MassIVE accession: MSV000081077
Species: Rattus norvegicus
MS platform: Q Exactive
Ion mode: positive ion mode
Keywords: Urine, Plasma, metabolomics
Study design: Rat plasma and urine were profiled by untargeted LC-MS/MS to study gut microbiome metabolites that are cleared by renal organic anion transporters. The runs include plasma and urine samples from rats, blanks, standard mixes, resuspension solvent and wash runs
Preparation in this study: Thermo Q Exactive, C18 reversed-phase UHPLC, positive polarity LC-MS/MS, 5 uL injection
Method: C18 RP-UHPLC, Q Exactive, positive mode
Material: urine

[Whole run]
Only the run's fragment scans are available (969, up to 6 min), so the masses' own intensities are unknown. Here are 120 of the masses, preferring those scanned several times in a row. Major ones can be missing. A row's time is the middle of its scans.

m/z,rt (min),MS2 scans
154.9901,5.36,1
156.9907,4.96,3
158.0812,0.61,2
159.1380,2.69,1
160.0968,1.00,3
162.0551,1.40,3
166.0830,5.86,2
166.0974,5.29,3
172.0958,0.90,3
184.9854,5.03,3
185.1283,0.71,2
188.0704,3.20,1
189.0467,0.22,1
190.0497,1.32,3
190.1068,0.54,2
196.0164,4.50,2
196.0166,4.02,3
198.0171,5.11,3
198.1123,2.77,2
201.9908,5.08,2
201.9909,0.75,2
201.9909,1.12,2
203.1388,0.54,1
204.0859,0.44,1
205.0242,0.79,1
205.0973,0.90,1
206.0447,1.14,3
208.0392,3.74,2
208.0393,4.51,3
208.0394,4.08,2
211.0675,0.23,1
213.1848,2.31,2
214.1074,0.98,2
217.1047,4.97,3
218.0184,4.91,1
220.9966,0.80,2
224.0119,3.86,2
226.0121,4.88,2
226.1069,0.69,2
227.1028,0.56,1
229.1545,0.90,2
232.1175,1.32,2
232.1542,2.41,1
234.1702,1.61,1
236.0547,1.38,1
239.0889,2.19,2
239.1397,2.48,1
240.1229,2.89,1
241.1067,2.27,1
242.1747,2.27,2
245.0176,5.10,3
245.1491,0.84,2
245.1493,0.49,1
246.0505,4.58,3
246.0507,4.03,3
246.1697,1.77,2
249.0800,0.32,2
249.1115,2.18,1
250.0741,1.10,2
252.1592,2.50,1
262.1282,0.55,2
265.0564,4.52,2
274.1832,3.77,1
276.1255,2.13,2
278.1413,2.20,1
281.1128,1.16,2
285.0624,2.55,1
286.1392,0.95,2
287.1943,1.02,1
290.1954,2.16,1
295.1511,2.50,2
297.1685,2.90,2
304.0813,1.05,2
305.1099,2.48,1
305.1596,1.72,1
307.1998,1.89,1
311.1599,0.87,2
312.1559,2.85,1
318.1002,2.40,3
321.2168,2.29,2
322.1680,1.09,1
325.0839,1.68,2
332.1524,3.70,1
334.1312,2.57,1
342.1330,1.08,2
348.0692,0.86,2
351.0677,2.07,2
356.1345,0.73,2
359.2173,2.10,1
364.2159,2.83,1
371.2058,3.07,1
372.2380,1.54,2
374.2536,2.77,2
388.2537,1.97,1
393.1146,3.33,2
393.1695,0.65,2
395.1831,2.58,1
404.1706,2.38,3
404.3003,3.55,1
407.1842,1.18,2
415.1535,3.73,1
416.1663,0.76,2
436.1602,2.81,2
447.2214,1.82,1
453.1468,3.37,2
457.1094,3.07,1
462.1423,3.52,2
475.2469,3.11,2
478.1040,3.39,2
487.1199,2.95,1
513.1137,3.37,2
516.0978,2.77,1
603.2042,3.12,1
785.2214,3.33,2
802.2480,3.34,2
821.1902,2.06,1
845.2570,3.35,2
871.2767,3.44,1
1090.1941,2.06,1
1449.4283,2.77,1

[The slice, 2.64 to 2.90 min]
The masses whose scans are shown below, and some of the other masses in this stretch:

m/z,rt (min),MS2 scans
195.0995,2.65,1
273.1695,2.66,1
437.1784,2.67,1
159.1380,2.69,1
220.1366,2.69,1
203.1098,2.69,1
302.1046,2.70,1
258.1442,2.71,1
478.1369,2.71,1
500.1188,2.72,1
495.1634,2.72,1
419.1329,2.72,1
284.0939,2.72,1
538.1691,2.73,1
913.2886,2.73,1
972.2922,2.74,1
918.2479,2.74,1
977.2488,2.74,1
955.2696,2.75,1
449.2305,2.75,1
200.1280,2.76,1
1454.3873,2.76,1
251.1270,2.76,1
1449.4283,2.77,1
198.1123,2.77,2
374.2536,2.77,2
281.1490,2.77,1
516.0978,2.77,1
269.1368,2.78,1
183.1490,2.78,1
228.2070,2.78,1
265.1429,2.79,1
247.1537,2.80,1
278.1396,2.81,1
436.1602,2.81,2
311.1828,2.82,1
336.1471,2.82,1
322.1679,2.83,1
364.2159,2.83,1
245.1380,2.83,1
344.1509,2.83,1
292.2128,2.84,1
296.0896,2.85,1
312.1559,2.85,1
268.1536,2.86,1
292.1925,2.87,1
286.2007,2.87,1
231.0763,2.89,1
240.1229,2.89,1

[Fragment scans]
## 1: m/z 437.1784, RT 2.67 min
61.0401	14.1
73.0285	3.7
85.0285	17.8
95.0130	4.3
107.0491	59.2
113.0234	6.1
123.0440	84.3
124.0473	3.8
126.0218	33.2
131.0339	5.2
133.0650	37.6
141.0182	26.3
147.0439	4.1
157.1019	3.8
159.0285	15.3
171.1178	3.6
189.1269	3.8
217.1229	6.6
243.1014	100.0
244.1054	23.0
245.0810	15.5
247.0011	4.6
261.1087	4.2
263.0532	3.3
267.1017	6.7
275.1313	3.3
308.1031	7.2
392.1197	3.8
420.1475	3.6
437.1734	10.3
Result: Best ion formula, uncertain: C22H29O9+. Estimated probability 0.58.
Peak formulas, by exact mass:
- 85.0285 C4H5O2+
- 95.0130 C5H3O2+
- 107.0491 C7H7O+
- 113.0234 C5H5O3+
- 123.0440 C7H7O2+
- 131.0339 C5H7O4+
- 133.0650 C9H9O+
- 141.0182 C6H5O4+
- 147.0439 C9H7O2+
- 159.0285 C6H7O5+
- 217.1229 C14H17O2+
- 243.1014 C15H15O3+ loss of C7H14O6
- 245.0810 C14H13O4+ loss of C8H16O5

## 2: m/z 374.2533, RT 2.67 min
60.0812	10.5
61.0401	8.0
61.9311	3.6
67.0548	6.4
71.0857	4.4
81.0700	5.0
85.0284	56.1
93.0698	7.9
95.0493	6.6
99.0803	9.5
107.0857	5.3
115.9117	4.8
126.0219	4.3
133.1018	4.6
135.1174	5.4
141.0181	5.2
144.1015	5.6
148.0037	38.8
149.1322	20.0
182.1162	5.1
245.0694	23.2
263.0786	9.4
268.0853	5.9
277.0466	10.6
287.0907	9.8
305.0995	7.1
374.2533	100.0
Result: Lipid: CAR 12:1;O2 (C19H35NO6, [M+H]+).
Peak formulas, by exact mass:
- 60.0812 C3H10N+
- 67.0548 C5H7+
- 71.0857 C5H11+
- 81.0700 C6H9+
- 85.0284 C4H5O2+
- 93.0698 C7H9+
- 95.0493 C6H7O+
- 99.0803 C6H11O+
- 107.0857 C8H11+
- 133.1018 C10H13+
- 135.1174 C10H15+
- 141.0181 C6H5O4+
- 144.1015 C7H14NO2+
- 149.1322 C11H17+
- 374.2533 precursor

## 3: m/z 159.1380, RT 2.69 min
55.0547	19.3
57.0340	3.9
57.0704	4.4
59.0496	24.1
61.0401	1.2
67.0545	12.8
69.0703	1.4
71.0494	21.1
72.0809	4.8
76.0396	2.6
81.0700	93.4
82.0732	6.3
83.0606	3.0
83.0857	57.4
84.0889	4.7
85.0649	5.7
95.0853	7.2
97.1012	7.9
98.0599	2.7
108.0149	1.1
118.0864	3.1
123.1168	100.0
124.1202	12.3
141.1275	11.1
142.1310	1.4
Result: Likely formula C9H18O2 ([M+H]+, ion C9H19O2+). Estimated probability 0.94.
Chance of each structure for C9H18O2 [M+H]+:
- 4-hydroxy-7-methyloctan-2-one, CC(=O)CC(O)CCC(C)C: 10%
- 4-hydroxy-6-methyloctan-2-one, CCC(C)CC(O)CC(C)=O: 7%
- 4-hydroxynonan-2-one, CCCCCC(O)CC(C)=O: 3%
- something else: 80%
Peak formulas, by exact mass:
- 55.0547 C4H7+ loss of C5H12O2
- 57.0704 C4H9+ loss of C5H10O2
- 59.0496 C3H7O+ loss of C6H12O
- 67.0545 C5H7+
- 71.0494 C4H7O+ loss of C5H12O
- 81.0700 C6H9+
- 83.0857 C6H11+ loss of C3H8O2
- 85.0649 C5H9O+ loss of C4H10O
- 95.0853 C7H11+
- 97.1012 C7H13+ loss of C2H6O2
- 123.1168 C9H15+ loss of 2 H2O
- 141.1275 C9H17O+ loss of H2O

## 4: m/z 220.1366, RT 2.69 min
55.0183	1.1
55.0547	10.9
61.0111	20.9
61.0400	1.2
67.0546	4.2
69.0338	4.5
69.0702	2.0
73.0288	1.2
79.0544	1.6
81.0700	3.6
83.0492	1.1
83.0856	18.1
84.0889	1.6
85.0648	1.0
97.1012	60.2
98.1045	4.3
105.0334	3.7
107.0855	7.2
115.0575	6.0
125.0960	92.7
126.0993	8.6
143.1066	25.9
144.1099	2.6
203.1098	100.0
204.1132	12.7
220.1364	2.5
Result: The ion is C10H22NO2S+. Estimated probability 0.96. Class: Lactones.
Peak formulas, by exact mass:
- 55.0547 C4H7+ loss of C6H15NO2S
- 61.0111 C2H5S+ loss of C8H17NO2
- 67.0546 C5H7+
- 69.0338 C4H5O+
- 83.0856 C6H11+ loss of C4H11NO2S
- 97.1012 C7H13+ loss of C3H9NO2S
- 107.0855 C8H11+
- 115.0575 C6H11S+ loss of C4H11NO2
- 125.0960 C8H13O+
- 143.1066 C8H15O2+ loss of C2H7NS
- 203.1098 C10H19O2S+ loss of NH3
- 220.1364 precursor

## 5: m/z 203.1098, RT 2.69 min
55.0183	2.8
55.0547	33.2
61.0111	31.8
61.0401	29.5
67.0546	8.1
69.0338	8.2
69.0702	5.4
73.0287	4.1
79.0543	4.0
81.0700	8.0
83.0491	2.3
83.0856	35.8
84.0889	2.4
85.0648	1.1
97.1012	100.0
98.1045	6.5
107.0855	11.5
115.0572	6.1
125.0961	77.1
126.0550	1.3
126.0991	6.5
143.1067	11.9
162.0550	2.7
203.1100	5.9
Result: The ion is C10H19O2S+. Estimated probability 0.98.
Peak formulas, by exact mass:
- 55.0547 C4H7+ loss of C6H12O2S
- 61.0111 C2H5S+ loss of C8H14O2
- 67.0546 C5H7+ loss of C5H12O2S
- 69.0338 C4H5O+ loss of C6H14OS
- 69.0702 C5H9+ loss of C5H10O2S
- 73.0287 C3H5O2+ loss of C7H14S
- 81.0700 C6H9+ loss of C4H10O2S
- 83.0856 C6H11+ loss of C4H8O2S
- 97.1012 C7H13+ loss of C3H6O2S
- 107.0855 C8H11+
- 115.0572 C6H11S+ loss of C4H8O2
- 125.0961 C8H13O+ loss of C2H6OS
- 143.1067 C8H15O2+ loss of C2H4S
- 203.1100 precursor

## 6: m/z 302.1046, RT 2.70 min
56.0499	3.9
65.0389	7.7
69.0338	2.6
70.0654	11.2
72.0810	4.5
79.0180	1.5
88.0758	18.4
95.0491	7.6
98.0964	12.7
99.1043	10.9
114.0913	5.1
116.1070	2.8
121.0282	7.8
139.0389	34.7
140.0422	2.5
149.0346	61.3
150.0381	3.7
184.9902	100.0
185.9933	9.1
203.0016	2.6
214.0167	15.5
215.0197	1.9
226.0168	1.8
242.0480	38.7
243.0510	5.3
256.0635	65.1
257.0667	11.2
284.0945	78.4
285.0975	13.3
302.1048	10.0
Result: Likely 4-[3-hydroxypropyl(propyl)sulfamoyl]benzoic acid, CCCN(CCCO)S(=O)(=O)c1ccc(C(=O)O)cc1 (C13H19NO5S, [M+H]+). Estimated probability 0.76. Class: Benzene and substituted derivatives.
Chance of each structure for C13H19NO5S [M+H]+:
- 4-[3-hydroxypropyl(propyl)sulfamoyl]benzoic acid, CCCN(CCCO)S(=O)(=O)c1ccc(C(=O)O)cc1: 76%
- something else: 24%
Peak formulas, by exact mass:
- 65.0389 C5H5+
- 70.0654 C4H8N+
- 72.0810 C4H10N+
- 88.0758 C4H10NO+
- 95.0491 C6H7O+
- 98.0964 C6H12N+
- 114.0913 C6H12NO+ loss of C7H8O4S
- 121.0282 C7H5O2+ (*c1ccc(C(=O)O)cc1)
- 139.0389 C7H7O3+ loss of C6H13NO2S
- 184.9902 C7H5O4S+ (*S(=O)(=O)c1ccc(C(=O)O)cc1)
- 214.0167 C8H8NO4S+ loss of C5H12O
- 242.0480 C10H12NO4S+ (*N(CCC)S(=O)(=O)c1ccc(C(=O)O)cc1)
- 256.0635 C11H14NO4S+ loss of C2H6O
- 284.0945 C13H18NO4S+ loss of H2O
- 302.1048 precursor

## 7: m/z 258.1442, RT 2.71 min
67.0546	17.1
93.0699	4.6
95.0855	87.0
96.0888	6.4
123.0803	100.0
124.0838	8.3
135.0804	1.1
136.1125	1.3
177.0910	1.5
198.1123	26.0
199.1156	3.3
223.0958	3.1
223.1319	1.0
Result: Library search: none. Formula candidates: C11H20N3O4+ 0.87. The first would be C11H19N3O4 as [M+H]+. Under C11H20N3O4+: assigned product ions: 198.1123 C10H16NO3+, 123.0803 C8H11O+, 95.0855 C7H11+, 93.0699 C7H9+, 67.0546 C5H7+.

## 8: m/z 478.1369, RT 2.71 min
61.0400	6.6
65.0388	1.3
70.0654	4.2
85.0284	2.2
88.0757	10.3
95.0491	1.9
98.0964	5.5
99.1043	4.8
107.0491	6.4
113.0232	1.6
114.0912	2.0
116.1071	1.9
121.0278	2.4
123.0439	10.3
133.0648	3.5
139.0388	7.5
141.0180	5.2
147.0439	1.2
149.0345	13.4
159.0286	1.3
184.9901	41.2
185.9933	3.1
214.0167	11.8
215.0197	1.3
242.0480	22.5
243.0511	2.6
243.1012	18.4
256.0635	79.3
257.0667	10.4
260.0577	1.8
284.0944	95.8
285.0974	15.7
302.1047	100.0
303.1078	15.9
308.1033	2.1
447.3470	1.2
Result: Likely formula C19H27NO11S ([M+H]+, ion C19H28NO11S+). Estimated probability 0.97.
Chance of each structure for C19H27NO11S [M+H]+:
- CCCN(CCCOC1OC(C(=O)O)C(O)C(O)C1O)S(=O)(=O)c1ccc(C(=O)O)cc1 (in silico): 20%
- CCCN(CCCO)S(=O)(=O)c1ccc(C(=O)OC2OC(C(=O)O)C(O)C(O)C2O)cc1 (in silico): 3%
- something else: 77%
Peak formulas, by exact mass:
- 70.0654 C4H8N+
- 88.0757 C4H10NO+
- 98.0964 C6H12N+
- 107.0491 C7H7O+
- 123.0439 C7H7O2+
- 139.0388 C7H7O3+
- 141.0180 C6H5O4+
- 184.9901 C7H5O4S+
- 214.0167 C8H8NO4S+
- 242.0480 C10H12NO4S+
- 243.1012 C15H15O3+
- 256.0635 C11H14NO4S+
- 284.0944 C13H18NO4S+ loss of C6H10O7
- 302.1047 C13H20NO5S+ loss of C6H8O6

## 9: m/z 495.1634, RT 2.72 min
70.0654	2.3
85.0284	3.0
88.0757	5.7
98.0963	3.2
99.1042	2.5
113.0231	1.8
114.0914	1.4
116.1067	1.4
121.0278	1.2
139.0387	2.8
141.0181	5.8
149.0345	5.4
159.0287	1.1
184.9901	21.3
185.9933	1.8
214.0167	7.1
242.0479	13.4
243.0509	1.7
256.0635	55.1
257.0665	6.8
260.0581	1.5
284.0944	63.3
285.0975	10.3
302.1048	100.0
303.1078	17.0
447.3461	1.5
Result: Comes out with scan 8, and the two masses fit one molecule, C19H27NO11S, as [M+H]+ there and [M+NH4]+ here. The ion is then C19H31N2O11S+.
Chance of each structure for C19H27NO11S [M+NH4]+:
- CCCN(CCCOC1OC(C(=O)O)C(O)C(O)C1O)S(=O)(=O)c1ccc(C(=O)O)cc1 (in silico): 18%
- something else: 82%
Peak formulas, by exact mass:
- 88.0757 C4H10NO+
- 141.0181 C6H5O4+
- 149.0345 C7H5N2O2+
- 184.9901 C7H5O4S+
- 214.0167 C8H8NO4S+
- 242.0479 C10H12NO4S+
- 256.0635 C11H14NO4S+
- 284.0944 C13H18NO4S+
- 302.1048 C13H20NO5S+ loss of C6H11NO6

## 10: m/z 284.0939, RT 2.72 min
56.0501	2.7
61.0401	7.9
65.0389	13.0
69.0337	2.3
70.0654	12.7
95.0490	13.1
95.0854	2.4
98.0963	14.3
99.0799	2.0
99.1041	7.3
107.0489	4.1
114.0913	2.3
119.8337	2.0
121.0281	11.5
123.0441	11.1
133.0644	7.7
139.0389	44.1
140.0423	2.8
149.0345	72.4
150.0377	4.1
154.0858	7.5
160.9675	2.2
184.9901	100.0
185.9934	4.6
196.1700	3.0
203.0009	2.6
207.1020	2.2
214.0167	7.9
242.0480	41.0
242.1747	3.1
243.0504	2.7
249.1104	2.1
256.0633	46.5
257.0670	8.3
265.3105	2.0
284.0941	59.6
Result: Comes out with scan 6, and together they fit one molecule, C13H19NO5S, as [M+H]+ there and [M+H-H2O]+ here. The ion is then C13H18NO4S+.
Chance of each structure for C13H17NO4S [M+H]+:
- 4-[prop-2-enyl(propyl)sulfamoyl]benzoic acid, C=CCN(CCC)S(=O)(=O)c1ccc(C(=O)O)cc1 (in silico): 15%
- something else: 85%
Peak formulas, by exact mass:
- 65.0389 C5H5+
- 70.0654 C4H8N+
- 95.0490 C6H7O+ loss of C7H11NO3S
- 98.0963 C6H12N+ loss of C7H6O4S
- 107.0489 C7H7O+ loss of C6H11NO3S
- 121.0281 C7H5O2+ loss of C6H13NO2S
- 123.0441 C7H7O2+ loss of C6H11NO2S
- 133.0644 C9H9O+ loss of C4H9NO3S
- 139.0389 C7H7O3+ loss of C6H11NOS
- 154.0858 C8H12NO2+ loss of C5H6O2S
- 184.9901 C7H5O4S+ loss of C6H13N
- 214.0167 C8H8NO4S+ loss of C5H10
- 242.0480 C10H12NO4S+ loss of C3H6
- 256.0633 C11H14NO4S+ loss of C2H4
- 284.0941 precursor

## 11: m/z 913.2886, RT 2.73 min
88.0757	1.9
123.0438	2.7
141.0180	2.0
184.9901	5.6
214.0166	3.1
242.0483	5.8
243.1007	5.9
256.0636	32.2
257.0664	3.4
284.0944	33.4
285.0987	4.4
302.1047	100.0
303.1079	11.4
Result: Best ion formula, uncertain: C50H41N8O10+. Estimated probability 0.51.
Peak formulas, by exact mass:
- 243.1007 C15H15O3+

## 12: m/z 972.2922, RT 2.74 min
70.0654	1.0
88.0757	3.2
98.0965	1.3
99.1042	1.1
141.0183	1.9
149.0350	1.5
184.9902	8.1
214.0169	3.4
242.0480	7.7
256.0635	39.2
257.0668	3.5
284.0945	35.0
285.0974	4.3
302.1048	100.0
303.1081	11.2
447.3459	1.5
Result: Appears at about the same time as scan 8, and the two masses fit one molecule, C19H27NO11S, as [M+H]+ there and [2M+NH4]+ here. So this ion is probably C38H58N3O22S2+.
Peak formulas, by exact mass:
- 184.9902 C7H5O4S+
- 242.0480 C10H12NO4S+
- 256.0635 C11H14NO4S+
- 284.0945 C13H18NO4S+

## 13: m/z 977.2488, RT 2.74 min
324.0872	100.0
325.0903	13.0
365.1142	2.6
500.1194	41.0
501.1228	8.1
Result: Comes out with scan 8, and the two masses fit one molecule, C19H27NO11S, as [M+H]+ there and [2M+Na]+ here. The ion is then C38H54N2NaO22S2+.

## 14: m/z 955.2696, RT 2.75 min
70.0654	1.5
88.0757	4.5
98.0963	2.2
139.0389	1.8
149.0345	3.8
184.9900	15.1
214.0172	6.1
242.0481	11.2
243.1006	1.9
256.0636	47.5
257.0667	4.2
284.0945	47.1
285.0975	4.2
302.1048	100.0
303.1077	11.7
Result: Appears at about the same time as scan 8, and together they fit one molecule, C19H27NO11S, as [M+H]+ there and [2M+H]+ here. The ion is then C38H55N2O22S2+.
Peak formulas, by exact mass:
- 88.0757 C4H10NO+
- 184.9900 C7H5O4S+
- 214.0172 C8H8NO4S+
- 242.0481 C10H12NO4S+
- 256.0636 C11H14NO4S+
- 284.0945 C13H18NO4S+

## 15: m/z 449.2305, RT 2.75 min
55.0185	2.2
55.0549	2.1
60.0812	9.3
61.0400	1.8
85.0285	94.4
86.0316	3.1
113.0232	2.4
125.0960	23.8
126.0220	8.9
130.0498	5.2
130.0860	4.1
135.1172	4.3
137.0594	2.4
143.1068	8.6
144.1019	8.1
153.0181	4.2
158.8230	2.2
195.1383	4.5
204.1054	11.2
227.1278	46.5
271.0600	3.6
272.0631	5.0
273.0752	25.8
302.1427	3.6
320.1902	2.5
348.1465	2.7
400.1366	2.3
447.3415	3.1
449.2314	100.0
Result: Likely formula C20H36N2O7S ([M+H]+, ion C20H37N2O7S+). Estimated probability 0.80.
Chance of each structure for C20H36N2O7S [M+H]+:
- CCCCCC(CC(=O)OC(CC(=O)[O-])C[N+](C)(C)C)SCC(NC(C)=O)C(=O)O (in silico): 11%
- something else: 89%
Peak formulas, by exact mass:
- 60.0812 C3H10N+
- 85.0285 C4H5O2+
- 125.0960 C8H13O+
- 126.0220 C2H8NO3S+
- 130.0498 C5H8NO3+
- 130.0860 C6H12NO2+
- 135.1172 C10H15+
- 143.1068 C8H15O2+
- 144.1019 C7H14NO2+
- 153.0181 C7H5O4+
- 195.1383 C12H19O2+
- 204.1054 C9H18NO2S+
- 227.1278 C12H19O4+
- 273.0752 C7H17N2O7S+ loss of C13H20
- 449.2314 precursor

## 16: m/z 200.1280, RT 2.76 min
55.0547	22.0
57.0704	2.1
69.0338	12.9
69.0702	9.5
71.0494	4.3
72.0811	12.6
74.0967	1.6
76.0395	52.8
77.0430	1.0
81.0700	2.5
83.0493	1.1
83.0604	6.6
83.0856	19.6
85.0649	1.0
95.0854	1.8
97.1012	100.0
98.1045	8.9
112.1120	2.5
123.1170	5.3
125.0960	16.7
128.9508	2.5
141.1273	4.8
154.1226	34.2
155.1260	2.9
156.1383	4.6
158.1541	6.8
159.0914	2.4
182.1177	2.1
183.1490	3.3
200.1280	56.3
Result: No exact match. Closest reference: *N=CC(=O)O with * = one 8:1 acyl chain ([M+H]+ 198.1125), shifted by +2.0157 (+H2). So [M+H]+ of C10H17NO3. Treat the relationship as a lead only.
Peak formulas, by exact mass:
- 55.0547 C4H7+ loss of C6H11NO3
- 57.0704 C4H9+ loss of C6H9NO3
- 69.0702 C5H9+ loss of C5H9NO3
- 76.0395 C2H6NO2+ loss of C8H12O
- 81.0700 C6H9+ loss of C4H9NO3
- 83.0493 C5H7O+ loss of C5H11NO2
- 83.0856 C6H11+ loss of C4H7NO3
- 95.0854 C7H11+ loss of C3H7NO3
- 97.1012 C7H13+ loss of C3H5NO3
- 125.0960 C8H13O+ loss of C2H5NO2
- 154.1226 C9H16NO+ loss of CH2O2
- 200.1280 precursor

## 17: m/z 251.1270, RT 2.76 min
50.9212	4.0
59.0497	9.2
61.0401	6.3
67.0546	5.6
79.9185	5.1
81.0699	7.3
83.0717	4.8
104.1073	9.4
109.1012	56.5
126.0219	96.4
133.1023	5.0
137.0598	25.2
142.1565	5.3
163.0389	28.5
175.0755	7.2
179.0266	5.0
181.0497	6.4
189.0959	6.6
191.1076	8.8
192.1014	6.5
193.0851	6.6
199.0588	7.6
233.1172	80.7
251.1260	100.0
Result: Best ion formula, uncertain: C14H19O4+. Estimated probability 0.81.
Peak formulas, by exact mass:
- 59.0497 C3H7O+ loss of C11H12O3
- 67.0546 C5H7+ loss of C9H12O4
- 81.0699 C6H9+ loss of C8H10O4
- 109.1012 C8H13+ loss of C6H6O4
- 137.0598 C8H9O2+ loss of C6H10O2
- 163.0389 C9H7O3+ loss of C5H12O
- 175.0755 C11H11O2+ loss of C3H8O2
- 181.0497 C9H9O4+ loss of C5H10
- 191.1076 C12H15O2+ loss of C2H4O2
- 193.0851 C11H13O3+ loss of C3H6O
- 233.1172 C14H17O3+ loss of H2O
- 251.1260 precursor

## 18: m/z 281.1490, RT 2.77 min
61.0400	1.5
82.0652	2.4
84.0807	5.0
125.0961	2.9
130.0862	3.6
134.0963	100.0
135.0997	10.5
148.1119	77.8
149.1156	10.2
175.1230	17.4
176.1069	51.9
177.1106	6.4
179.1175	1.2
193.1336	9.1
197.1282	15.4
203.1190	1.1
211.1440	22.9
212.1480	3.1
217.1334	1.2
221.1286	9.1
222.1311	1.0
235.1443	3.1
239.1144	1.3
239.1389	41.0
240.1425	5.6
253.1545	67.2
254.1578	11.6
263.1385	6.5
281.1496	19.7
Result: Likely formula C14H20N2O4 ([M+H]+, ion C14H21N2O4+). Estimated probability 0.71. Class: Carboxylic acids and derivatives.
Chance of each structure for C14H20N2O4 [M+H]+:
- CC(=O)NC(CCCCn1c(C)ccc1C=O)C(=O)O (in silico): 14%
- CC(=O)NC1C=CC(CCC(NC(C)=O)C(=O)O)C=C1: 9%
- CC(=O)NC(CCCCn1cccc1C(C)=O)C(=O)O (in silico): 4%
- something else: 73%
Peak formulas, by exact mass:
- 84.0807 C5H10N+ loss of C9H11NO4
- 134.0963 C9H12N+ loss of C5H9NO4
- 148.1119 C10H14N+ loss of C4H7NO4
- 175.1230 C11H15N2+ loss of C3H6O4
- 176.1069 C11H14NO+ loss of C3H7NO3
- 193.1336 C11H17N2O+ loss of C3H4O3
- 197.1282 C10H17N2O2+ loss of C4H4O2
- 211.1440 C11H19N2O2+ loss of C3H2O2
- 221.1286 C12H17N2O2+ loss of C2H4O2
- 239.1389 C12H19N2O3+ loss of C2H2O
- 253.1545 C13H21N2O3+ loss of CO
- 263.1385 C14H19N2O3+ loss of H2O
- 281.1496 precursor

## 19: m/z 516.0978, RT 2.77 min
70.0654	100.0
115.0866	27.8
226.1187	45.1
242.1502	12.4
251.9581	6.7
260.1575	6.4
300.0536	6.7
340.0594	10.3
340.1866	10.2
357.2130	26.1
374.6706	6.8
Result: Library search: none. No formula scored well. Low-mass fragments fit 115.0866 C5H11N2O+, 70.0654 C4H8N+. Often a marker: 70.0654 (proline immonium); isomers are possible.

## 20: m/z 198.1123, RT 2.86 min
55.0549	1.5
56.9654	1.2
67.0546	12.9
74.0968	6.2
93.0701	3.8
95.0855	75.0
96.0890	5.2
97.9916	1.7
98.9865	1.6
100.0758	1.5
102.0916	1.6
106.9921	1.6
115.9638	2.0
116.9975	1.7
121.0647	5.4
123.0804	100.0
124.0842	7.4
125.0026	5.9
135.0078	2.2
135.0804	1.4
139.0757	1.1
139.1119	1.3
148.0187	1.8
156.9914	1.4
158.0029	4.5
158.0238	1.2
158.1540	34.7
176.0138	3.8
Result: The ion is C10H16NO3+. Estimated probability 1.00. Class: Carboxylic acids and derivatives.
Peak formulas, by exact mass:
- 67.0546 C5H7+ loss of C5H9NO3
- 74.0968 C4H12N+ loss of C6H4O3
- 95.0855 C7H11+ loss of C3H5NO3
- 121.0647 C8H9O+ loss of C2H7NO2
- 123.0804 C8H11O+ loss of C2H5NO2

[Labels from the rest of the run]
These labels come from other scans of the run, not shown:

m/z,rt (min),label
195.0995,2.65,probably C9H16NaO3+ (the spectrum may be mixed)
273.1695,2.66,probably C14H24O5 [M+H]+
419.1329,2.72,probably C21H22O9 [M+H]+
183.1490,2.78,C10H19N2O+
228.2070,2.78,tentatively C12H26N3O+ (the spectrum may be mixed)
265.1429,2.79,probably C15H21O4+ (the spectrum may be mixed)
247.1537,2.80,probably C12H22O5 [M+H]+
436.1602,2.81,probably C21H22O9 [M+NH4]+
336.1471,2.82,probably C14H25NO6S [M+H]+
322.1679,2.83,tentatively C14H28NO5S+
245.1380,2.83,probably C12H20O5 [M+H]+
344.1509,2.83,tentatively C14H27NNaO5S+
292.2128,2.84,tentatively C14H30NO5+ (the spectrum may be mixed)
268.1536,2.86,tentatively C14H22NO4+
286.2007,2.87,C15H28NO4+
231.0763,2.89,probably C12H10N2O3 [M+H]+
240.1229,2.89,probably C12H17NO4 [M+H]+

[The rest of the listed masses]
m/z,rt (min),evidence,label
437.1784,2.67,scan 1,tentatively C22H29O9+
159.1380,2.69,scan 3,probably C9H18O2 [M+H]+
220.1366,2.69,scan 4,C10H22NO2S+
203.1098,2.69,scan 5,C10H19O2S+
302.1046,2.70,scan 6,"likely 4-[3-hydroxypropyl(propyl)sulfamoyl]benzoic acid, C13H19NO5S [M+H]+"
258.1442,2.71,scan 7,unknown
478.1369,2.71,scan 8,probably C19H27NO11S [M+H]+
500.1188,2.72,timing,probably [M+Na]+ of the molecule that gives 478.1369 (C19H27NO11S)
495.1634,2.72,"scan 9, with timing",probably [M+NH4]+ of the molecule that gives 478.1369 (C19H27NO11S)
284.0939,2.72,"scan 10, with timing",probably [M+H-H2O]+ of the molecule that gives 302.1046 (C13H19NO5S)
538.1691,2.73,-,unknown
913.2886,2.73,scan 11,tentatively C50H41N8O10+
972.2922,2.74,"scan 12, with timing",probably [2M+NH4]+ of the molecule that gives 478.1369 (C19H27NO11S)
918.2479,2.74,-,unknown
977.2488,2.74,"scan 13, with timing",probably [2M+Na]+ of the molecule that gives 478.1369 (C19H27NO11S)
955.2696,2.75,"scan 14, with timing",probably [2M+H]+ of the molecule that gives 478.1369 (C19H27NO11S)
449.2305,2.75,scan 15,probably C20H36N2O7S [M+H]+
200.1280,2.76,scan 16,probably C10H17NO3 [M+H]+
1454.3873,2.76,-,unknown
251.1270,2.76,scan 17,tentatively C14H19O4+
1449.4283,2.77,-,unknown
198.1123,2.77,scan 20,C10H16NO3+
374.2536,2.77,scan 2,"CAR 12:1;O2, C19H35NO6 [M+H]+"
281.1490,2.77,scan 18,probably C14H20N2O4 [M+H]+
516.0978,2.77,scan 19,unknown
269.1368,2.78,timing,probably [M+Na]+ of the molecule that gives 247.1537 (C12H22O5)
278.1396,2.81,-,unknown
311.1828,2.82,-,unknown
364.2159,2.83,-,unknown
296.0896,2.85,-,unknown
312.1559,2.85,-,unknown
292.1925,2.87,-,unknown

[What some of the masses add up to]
- At 2.70 min, 2 masses probably come from one molecule, likely 4-[3-hydroxypropyl(propyl)sulfamoyl]benzoic acid (C13H19NO5S): 302.1046 [M+H]+ and 284.0939 [M+H-H2O]+.
- At 2.71 min, 6 masses probably come from one molecule, C19H27NO11S: 478.1369 [M+H]+, 500.1188 [M+Na]+, 495.1634 [M+NH4]+, 955.2696 [2M+H]+, 977.2488 [2M+Na]+ and 972.2922 [2M+NH4]+.
- At 2.80 min, 2 masses probably come from one molecule, C12H22O5: 247.1537 [M+H]+ and 269.1368 [M+Na]+.